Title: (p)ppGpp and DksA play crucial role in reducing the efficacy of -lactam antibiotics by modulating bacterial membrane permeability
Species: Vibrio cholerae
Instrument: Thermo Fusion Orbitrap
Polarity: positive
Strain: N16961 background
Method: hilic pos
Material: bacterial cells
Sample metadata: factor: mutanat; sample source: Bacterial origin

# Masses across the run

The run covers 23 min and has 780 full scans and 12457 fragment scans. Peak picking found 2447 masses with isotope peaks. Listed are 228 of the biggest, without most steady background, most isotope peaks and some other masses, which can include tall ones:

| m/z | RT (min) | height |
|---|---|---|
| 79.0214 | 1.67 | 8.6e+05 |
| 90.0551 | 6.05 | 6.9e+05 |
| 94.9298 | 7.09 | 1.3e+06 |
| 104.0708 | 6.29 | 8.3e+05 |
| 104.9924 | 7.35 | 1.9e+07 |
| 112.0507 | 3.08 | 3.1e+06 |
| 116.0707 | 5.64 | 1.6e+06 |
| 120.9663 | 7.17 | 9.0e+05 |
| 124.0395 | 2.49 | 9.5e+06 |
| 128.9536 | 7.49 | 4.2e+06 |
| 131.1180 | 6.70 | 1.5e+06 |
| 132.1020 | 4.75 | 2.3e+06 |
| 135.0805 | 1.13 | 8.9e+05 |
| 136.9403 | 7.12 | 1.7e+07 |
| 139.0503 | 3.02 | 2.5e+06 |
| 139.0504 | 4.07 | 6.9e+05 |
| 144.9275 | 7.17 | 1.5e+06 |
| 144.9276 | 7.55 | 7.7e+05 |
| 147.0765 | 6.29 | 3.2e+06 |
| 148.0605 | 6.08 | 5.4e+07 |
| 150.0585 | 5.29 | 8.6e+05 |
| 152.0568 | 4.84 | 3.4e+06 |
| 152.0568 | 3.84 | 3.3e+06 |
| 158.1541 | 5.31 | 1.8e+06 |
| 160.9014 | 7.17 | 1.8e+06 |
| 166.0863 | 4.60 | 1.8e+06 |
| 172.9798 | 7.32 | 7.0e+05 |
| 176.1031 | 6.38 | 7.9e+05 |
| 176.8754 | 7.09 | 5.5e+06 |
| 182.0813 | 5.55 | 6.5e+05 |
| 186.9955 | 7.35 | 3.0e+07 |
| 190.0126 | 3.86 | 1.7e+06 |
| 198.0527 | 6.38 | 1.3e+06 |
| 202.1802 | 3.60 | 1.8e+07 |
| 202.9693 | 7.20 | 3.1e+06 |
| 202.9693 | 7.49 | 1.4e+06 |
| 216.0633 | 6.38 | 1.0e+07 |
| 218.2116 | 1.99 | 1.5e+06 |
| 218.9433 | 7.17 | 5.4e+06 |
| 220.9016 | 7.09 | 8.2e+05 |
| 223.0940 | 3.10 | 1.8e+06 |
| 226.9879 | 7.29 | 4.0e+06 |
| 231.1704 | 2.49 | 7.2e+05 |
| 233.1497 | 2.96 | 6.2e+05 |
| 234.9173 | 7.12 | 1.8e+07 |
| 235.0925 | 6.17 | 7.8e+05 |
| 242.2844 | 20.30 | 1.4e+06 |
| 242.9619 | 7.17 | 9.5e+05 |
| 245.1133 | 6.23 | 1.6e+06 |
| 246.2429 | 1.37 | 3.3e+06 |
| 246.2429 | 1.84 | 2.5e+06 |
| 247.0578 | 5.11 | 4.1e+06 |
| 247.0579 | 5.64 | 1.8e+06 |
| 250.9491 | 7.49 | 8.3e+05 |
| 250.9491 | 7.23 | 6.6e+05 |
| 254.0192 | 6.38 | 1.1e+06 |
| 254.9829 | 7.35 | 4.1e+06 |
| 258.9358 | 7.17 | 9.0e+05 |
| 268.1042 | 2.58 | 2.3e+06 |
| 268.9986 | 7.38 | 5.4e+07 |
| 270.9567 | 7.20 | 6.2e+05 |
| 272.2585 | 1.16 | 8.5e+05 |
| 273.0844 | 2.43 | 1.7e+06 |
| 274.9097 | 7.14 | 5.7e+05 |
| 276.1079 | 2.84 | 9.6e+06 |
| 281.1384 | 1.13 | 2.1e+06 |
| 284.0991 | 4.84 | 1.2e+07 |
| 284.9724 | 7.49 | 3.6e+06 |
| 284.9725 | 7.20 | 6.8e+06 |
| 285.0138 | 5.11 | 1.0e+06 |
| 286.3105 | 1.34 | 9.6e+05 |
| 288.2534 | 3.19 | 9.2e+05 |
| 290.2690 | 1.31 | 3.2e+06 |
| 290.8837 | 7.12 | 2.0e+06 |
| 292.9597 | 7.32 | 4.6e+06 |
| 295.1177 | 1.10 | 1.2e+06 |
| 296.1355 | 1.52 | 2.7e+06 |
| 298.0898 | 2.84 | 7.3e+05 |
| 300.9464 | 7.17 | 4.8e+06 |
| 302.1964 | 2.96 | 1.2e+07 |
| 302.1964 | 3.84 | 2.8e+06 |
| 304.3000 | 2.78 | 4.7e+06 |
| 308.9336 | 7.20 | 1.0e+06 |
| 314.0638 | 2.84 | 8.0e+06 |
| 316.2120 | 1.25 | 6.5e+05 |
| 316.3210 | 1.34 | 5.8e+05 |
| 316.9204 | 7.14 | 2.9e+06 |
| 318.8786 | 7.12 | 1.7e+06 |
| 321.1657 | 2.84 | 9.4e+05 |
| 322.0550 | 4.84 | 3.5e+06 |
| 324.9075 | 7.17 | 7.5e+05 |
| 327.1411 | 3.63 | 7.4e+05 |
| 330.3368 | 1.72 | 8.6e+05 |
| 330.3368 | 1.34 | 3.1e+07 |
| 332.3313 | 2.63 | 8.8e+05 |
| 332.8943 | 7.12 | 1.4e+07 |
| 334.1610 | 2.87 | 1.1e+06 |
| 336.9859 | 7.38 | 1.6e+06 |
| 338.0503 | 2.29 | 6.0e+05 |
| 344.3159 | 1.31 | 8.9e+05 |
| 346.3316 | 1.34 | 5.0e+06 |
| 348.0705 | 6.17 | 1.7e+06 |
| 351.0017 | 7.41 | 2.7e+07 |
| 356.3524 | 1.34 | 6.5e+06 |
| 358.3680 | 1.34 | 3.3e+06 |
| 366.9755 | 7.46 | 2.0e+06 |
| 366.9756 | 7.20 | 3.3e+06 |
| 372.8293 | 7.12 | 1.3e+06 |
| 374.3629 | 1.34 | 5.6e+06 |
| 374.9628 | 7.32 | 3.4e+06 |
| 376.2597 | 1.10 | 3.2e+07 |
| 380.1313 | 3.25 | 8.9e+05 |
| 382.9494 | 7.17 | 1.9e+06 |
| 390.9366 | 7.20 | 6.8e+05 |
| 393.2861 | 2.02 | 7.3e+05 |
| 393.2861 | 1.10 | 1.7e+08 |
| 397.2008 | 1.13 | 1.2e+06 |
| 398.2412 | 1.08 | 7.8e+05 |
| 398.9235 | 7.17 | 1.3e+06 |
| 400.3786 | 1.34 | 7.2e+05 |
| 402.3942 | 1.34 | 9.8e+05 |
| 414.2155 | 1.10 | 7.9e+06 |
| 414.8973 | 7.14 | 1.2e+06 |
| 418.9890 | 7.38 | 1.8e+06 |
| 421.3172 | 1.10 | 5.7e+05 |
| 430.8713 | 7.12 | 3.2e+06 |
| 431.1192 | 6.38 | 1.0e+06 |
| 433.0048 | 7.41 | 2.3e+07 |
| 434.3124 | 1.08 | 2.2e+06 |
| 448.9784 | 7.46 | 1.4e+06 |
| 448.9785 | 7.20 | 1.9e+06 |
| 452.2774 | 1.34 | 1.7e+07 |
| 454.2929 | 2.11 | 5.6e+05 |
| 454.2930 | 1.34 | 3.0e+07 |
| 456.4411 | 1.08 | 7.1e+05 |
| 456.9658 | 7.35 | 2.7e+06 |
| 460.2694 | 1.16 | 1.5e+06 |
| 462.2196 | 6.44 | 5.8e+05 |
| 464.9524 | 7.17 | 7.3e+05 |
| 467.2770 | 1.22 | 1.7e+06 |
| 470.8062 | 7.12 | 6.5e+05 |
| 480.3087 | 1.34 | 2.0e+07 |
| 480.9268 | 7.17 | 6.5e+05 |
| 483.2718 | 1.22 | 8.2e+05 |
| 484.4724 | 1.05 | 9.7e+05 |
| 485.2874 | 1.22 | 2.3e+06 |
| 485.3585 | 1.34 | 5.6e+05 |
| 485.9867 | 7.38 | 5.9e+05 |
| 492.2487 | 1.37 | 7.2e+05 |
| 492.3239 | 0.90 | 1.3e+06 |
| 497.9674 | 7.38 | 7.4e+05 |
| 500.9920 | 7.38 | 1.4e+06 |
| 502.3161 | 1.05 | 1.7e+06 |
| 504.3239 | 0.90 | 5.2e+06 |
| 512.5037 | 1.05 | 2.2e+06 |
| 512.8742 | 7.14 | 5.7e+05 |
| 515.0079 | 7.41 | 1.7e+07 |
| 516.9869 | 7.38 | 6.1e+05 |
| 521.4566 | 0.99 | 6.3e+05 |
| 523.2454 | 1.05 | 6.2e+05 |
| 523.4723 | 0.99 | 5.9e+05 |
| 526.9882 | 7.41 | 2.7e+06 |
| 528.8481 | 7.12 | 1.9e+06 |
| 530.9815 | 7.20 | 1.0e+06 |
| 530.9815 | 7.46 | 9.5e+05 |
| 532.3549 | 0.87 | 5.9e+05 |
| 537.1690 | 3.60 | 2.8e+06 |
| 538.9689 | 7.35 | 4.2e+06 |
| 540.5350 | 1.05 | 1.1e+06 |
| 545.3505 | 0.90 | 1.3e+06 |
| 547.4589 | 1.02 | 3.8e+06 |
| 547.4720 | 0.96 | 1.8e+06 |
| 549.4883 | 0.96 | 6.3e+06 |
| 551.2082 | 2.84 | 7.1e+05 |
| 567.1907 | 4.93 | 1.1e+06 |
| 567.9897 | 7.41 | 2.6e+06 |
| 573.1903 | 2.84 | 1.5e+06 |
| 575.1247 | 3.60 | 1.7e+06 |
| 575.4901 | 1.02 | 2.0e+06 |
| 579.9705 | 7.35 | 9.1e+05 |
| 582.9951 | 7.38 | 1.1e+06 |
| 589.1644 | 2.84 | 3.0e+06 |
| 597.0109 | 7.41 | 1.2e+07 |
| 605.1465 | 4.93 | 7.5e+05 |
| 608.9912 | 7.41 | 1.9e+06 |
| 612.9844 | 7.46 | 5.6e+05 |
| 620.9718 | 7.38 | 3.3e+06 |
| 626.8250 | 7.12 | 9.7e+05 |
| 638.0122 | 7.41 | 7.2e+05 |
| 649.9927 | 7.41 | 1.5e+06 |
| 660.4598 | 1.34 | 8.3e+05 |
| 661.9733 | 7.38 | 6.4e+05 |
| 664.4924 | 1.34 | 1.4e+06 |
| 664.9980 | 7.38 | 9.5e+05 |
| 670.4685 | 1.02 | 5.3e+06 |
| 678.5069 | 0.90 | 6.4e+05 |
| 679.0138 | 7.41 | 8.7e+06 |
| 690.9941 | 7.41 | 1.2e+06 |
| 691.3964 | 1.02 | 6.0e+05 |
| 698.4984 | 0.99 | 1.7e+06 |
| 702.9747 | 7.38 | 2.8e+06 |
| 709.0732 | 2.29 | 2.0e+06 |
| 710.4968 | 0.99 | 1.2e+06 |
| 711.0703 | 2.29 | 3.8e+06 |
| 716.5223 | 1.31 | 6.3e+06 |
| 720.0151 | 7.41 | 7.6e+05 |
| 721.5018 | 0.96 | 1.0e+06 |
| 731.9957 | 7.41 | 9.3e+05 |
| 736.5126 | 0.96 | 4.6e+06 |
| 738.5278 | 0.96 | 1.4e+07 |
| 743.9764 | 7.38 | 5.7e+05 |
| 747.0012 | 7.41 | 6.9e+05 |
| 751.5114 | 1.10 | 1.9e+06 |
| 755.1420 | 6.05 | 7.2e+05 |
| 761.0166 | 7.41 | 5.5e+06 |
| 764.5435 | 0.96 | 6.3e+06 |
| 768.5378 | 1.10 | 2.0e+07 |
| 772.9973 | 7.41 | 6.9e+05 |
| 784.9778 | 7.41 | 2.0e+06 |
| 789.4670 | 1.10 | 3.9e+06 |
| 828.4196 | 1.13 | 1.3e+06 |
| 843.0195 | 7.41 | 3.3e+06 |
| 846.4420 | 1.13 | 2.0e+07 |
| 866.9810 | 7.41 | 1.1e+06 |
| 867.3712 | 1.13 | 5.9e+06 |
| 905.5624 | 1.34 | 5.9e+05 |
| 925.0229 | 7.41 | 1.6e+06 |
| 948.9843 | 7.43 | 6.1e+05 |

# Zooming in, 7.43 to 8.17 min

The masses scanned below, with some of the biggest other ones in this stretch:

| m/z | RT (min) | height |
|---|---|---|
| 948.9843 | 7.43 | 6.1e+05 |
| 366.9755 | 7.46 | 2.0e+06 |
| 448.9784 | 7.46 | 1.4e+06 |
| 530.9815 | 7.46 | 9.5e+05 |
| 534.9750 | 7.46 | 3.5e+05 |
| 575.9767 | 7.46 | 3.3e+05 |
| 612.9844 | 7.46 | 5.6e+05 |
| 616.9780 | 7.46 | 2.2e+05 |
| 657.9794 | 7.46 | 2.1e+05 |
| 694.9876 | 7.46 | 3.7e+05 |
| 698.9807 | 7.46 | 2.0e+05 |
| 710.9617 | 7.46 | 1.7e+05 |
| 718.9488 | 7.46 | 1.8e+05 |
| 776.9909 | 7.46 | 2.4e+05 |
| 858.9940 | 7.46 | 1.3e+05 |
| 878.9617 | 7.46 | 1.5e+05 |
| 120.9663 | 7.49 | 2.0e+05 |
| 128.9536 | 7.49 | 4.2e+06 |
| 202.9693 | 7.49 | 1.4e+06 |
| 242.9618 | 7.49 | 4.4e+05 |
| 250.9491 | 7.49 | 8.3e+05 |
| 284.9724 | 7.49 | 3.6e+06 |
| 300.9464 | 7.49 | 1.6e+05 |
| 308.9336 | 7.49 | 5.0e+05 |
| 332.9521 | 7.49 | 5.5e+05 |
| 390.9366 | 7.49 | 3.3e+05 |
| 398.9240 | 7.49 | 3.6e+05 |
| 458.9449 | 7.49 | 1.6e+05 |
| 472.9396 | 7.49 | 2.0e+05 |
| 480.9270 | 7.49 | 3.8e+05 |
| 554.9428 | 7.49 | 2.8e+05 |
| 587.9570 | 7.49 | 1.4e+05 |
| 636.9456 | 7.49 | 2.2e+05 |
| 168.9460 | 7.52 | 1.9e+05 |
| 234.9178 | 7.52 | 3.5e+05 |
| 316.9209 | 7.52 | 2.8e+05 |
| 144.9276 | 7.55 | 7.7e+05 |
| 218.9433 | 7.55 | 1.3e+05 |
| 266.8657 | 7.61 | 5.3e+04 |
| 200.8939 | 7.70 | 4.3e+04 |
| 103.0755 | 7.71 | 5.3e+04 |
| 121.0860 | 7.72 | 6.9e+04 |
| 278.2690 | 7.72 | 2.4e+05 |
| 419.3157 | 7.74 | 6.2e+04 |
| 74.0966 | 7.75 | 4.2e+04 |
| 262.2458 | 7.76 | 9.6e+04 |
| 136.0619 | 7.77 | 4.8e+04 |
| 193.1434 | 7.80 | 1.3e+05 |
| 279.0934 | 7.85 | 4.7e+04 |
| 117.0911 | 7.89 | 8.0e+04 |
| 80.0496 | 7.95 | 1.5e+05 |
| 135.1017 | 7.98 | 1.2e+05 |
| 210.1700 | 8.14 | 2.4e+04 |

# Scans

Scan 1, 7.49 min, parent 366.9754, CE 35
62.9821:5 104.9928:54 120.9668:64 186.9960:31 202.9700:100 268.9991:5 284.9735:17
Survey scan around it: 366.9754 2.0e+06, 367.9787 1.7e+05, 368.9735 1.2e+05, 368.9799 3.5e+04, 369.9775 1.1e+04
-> Probably not a sample metabolite as such: salt cluster ion, C6H12O10PNa4+. (p = 0.93)

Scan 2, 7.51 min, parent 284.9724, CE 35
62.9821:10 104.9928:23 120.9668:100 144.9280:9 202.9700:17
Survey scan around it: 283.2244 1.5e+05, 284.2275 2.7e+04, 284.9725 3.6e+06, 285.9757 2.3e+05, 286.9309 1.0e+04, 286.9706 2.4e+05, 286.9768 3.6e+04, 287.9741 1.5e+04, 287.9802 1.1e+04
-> Likely inorganic or metal-containing ion. (p = 0.80)

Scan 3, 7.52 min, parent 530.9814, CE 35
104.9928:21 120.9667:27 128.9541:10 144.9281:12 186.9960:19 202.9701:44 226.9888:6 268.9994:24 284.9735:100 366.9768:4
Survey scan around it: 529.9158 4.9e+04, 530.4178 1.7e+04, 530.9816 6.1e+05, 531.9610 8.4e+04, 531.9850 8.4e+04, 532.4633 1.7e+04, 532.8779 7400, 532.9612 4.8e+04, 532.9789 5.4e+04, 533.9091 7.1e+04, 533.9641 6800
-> Likely inorganic or metal-containing ion. (p = 0.80)

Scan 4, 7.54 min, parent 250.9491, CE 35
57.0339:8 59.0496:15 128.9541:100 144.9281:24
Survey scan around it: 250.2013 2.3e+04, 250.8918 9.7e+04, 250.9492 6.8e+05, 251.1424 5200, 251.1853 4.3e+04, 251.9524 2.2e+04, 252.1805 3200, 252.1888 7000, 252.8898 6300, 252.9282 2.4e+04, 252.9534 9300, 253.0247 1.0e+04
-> Likely inorganic or metal-containing ion. (p = 0.80)

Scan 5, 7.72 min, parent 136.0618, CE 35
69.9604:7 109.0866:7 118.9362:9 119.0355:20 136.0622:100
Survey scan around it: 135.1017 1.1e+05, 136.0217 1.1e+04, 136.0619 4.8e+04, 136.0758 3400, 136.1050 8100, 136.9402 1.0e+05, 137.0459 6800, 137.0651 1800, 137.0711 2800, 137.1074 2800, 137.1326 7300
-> Ion formula C5H6N5+; adduct and structure open.

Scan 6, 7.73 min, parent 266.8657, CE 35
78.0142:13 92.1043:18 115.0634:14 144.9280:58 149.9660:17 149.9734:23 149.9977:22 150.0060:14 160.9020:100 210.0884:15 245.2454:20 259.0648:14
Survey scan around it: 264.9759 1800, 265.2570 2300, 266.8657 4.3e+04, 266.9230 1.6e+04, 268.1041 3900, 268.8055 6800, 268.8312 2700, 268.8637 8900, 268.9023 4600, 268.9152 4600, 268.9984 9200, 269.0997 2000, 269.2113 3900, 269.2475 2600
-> Likely inorganic or metal-containing ion. (p = 0.80)

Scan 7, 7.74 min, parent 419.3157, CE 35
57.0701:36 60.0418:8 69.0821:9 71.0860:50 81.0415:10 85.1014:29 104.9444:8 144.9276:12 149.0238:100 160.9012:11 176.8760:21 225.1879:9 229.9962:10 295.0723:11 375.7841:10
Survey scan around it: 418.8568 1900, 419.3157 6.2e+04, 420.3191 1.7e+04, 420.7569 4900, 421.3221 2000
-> Likely formula C26H42O4 ([M+H]+, ion C26H43O4+). (p = 0.93). Likely class: Benzene and substituted derivatives. A better scan would help confirm this.
Peak formulas, by exact mass: 57.0701 C4H9+; 71.0860 C5H11+; 85.1014 C6H13+; 149.0238 C8H5O3+

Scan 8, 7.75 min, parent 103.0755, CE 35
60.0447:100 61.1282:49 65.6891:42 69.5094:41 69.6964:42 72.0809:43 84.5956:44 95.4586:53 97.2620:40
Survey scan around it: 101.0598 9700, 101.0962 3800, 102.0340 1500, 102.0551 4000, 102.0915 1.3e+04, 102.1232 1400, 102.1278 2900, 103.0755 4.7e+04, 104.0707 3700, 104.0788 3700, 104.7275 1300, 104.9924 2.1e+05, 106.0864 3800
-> Ion formula probably C5H11O2+. Much of the strong signal is not assigned to this ion.

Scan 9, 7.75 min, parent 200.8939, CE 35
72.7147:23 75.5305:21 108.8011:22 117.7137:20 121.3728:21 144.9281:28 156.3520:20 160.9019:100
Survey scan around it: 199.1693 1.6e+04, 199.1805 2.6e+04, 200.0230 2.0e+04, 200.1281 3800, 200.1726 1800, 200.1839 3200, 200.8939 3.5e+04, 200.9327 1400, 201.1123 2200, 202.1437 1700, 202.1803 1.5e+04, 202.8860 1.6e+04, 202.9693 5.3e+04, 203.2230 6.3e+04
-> Ion formula probably C5Cl2NaOS+. A better scan would help confirm this. Much of the strong signal is not assigned to this ion.

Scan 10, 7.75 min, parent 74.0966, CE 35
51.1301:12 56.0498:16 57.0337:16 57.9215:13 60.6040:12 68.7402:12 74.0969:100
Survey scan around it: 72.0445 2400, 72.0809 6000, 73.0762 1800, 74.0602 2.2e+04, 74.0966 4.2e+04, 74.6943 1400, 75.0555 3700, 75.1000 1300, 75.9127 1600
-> Ion formula probably C4H12N+.

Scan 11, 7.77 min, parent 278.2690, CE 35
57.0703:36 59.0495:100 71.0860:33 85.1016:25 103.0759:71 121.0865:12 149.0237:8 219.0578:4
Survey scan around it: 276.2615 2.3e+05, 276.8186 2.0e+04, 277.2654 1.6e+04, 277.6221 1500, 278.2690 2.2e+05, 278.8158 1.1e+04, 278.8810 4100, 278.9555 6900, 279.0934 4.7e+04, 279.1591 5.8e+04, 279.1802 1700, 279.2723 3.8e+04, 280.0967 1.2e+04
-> [M+NH4]+ of C15H32O3; a weak lead is 1-[2-(2-methoxyethoxy)ethoxy]decane, CCCCCCCCCCOCCOCCOC or something close to it. (p = 0.52). Likely class: Organooxygen compounds.
Peak formulas, by exact mass: 57.0703 C4H9+; 59.0495 C3H7O+; 71.0860 C5H11+; 85.1016 C6H13+; 103.0759 C5H11O2+; 121.0865 C5H13O3+

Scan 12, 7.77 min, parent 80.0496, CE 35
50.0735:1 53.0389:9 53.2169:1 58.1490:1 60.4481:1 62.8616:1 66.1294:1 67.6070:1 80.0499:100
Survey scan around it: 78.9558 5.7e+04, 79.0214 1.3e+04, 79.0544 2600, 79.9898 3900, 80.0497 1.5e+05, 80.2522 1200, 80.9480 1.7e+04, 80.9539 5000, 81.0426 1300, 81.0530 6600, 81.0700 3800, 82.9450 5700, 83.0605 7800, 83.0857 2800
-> Ion formula C5H6N+; adduct and structure open. A better scan would help confirm this. (p = 0.97).
Peak formulas, by exact mass: 53.0389 C4H5+ loss of HCN; 80.0499 C5H6N+ (precursor)

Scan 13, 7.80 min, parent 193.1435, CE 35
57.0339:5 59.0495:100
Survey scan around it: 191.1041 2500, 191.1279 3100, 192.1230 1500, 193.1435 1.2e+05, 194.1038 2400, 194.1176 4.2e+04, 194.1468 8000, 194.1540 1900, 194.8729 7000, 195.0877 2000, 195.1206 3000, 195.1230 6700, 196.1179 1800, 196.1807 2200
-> Likely formula C9H20O4 ([M+H]+, ion C9H21O4+). (p = 0.72).
Peak formulas, by exact mass: 57.0339 C3H5O+; 59.0495 C3H7O+

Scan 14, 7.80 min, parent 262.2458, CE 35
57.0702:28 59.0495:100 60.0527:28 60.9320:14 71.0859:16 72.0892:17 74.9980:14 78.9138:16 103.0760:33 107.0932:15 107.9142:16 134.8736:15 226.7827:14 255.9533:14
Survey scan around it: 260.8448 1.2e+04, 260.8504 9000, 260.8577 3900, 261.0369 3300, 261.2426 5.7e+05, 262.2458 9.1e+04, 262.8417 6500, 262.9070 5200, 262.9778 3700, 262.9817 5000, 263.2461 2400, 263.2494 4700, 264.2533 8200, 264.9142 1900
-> Likely formula C15H32O3 ([M+H]+, ion C15H33O3+). (p = 0.90) Likely class: Organooxygen compounds. The selected precursor is its M+1 isotope peak.

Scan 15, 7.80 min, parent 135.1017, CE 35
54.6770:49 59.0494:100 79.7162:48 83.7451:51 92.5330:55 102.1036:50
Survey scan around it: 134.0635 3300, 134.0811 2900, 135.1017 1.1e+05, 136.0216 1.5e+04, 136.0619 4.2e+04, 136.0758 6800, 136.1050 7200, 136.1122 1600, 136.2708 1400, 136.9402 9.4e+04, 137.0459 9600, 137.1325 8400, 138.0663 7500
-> Ion formula C6H15O3+; adduct and structure open. A better scan would help confirm this. Much of the strong signal is not assigned to this ion.

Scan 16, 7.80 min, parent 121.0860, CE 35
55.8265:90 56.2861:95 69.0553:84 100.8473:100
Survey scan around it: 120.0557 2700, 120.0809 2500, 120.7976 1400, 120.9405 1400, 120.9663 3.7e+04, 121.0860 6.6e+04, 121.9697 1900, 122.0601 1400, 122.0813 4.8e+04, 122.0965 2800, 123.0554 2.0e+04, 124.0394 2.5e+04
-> Ion formula probably C5H13O3+. A better scan would help confirm this. Much of the strong signal is not assigned to this ion.

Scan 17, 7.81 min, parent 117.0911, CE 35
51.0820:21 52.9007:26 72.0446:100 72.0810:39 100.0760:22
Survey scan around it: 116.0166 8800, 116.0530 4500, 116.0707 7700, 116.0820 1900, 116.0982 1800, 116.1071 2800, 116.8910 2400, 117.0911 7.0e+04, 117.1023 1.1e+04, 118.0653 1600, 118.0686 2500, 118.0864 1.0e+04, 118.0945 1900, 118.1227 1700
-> Ion formula C6H13O2+; adduct and structure open. Possibly formed in the source. Much of the strong signal is not assigned to this ion.

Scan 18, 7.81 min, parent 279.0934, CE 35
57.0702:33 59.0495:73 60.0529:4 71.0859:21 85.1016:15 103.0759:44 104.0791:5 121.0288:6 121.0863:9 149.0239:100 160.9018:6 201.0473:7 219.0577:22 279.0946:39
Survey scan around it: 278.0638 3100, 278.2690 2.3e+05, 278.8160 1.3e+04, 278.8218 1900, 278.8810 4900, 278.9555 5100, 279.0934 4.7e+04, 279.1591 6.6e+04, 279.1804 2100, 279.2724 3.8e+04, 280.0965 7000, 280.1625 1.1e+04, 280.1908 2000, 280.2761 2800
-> Ion formula probably C18H16OP+. The spectrum may be mixed.

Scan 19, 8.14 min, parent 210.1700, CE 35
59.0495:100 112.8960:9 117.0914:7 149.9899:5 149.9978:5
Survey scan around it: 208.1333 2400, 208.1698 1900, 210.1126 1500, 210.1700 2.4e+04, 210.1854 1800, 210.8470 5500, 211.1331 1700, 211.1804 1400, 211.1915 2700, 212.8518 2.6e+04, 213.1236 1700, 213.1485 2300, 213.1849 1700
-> Ion formula C9H24NO4+; adduct and structure open. This ion alone may not settle the call. (p = 0.96).
Peak formulas, by exact mass: 59.0495 C3H7O+; 117.0914 C6H13O2+

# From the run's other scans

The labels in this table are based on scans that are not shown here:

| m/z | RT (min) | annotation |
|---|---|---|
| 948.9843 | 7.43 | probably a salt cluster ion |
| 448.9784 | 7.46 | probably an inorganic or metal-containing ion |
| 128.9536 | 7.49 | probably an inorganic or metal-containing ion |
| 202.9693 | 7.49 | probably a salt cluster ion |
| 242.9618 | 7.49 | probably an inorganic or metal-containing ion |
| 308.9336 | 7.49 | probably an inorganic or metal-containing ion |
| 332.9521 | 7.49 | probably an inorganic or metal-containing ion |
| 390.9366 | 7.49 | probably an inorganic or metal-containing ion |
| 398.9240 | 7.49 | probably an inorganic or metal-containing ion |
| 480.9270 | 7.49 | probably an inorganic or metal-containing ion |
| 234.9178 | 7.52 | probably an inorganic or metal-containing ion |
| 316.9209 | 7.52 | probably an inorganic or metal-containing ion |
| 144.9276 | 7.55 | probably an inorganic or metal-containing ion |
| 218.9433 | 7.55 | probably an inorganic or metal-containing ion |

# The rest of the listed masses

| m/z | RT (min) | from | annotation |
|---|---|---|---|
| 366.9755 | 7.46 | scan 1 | probably a salt cluster ion |
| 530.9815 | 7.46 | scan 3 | probably an inorganic or metal-containing ion |
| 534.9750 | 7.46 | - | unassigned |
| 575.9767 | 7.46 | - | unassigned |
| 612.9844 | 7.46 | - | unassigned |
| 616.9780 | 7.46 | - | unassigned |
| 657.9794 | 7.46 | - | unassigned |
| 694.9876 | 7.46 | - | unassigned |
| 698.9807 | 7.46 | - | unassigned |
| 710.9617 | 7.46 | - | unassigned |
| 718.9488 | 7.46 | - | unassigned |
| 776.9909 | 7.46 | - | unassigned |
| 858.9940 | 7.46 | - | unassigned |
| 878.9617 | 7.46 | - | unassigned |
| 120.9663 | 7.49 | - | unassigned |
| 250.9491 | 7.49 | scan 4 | probably an inorganic or metal-containing ion |
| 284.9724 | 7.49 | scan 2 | probably an inorganic or metal-containing ion |
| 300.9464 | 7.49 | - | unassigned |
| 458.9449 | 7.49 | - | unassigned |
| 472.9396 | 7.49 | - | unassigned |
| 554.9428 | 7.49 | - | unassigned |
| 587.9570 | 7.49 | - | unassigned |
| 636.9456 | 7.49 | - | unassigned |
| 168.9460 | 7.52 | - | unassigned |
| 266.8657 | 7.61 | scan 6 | probably an inorganic or metal-containing ion |
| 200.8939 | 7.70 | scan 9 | tentatively C5Cl2NaOS+ (the spectrum may be mixed) |
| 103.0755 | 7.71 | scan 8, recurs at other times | tentatively C5H11O2+ (the spectrum may be mixed) (perhaps background, or a peak's tail) |
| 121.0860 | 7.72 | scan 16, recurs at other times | tentatively C5H13O3+ (the spectrum may be mixed) (perhaps background, or a peak's tail) |
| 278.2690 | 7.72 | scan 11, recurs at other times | tentatively 1-[2-(2-methoxyethoxy)ethoxy]decane or an isomer, C15H32O3 [M+NH4]+, usually a lab contaminant (perhaps background, or a peak's tail) |
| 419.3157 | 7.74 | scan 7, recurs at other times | probably C26H42O4 [M+H]+ (perhaps background, or a peak's tail) |
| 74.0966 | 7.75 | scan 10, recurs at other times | tentatively C4H12N+ (perhaps background, or a peak's tail) |
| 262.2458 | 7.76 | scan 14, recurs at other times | perhaps an isotope peak of C15H33O3+ (perhaps background, or a peak's tail) |
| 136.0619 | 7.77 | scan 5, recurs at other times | probably C5H6N5+ (perhaps background, or a peak's tail) |
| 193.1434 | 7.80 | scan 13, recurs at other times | probably C9H20O4 [M+H]+ (perhaps background, or a peak's tail) |
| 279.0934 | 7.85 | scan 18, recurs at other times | tentatively C18H16OP+ (the spectrum may be mixed) (perhaps background, or a peak's tail) |
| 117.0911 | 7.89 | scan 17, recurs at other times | probably C6H13O2+ (the spectrum may be mixed) (perhaps background, or a peak's tail) |
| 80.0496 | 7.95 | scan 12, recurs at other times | probably C5H6N+ (perhaps background, or a peak's tail) |
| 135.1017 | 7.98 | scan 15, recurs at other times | probably C6H15O3+ (the spectrum may be mixed) (perhaps background, or a peak's tail) |
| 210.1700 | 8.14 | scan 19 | probably C9H24NO4+ |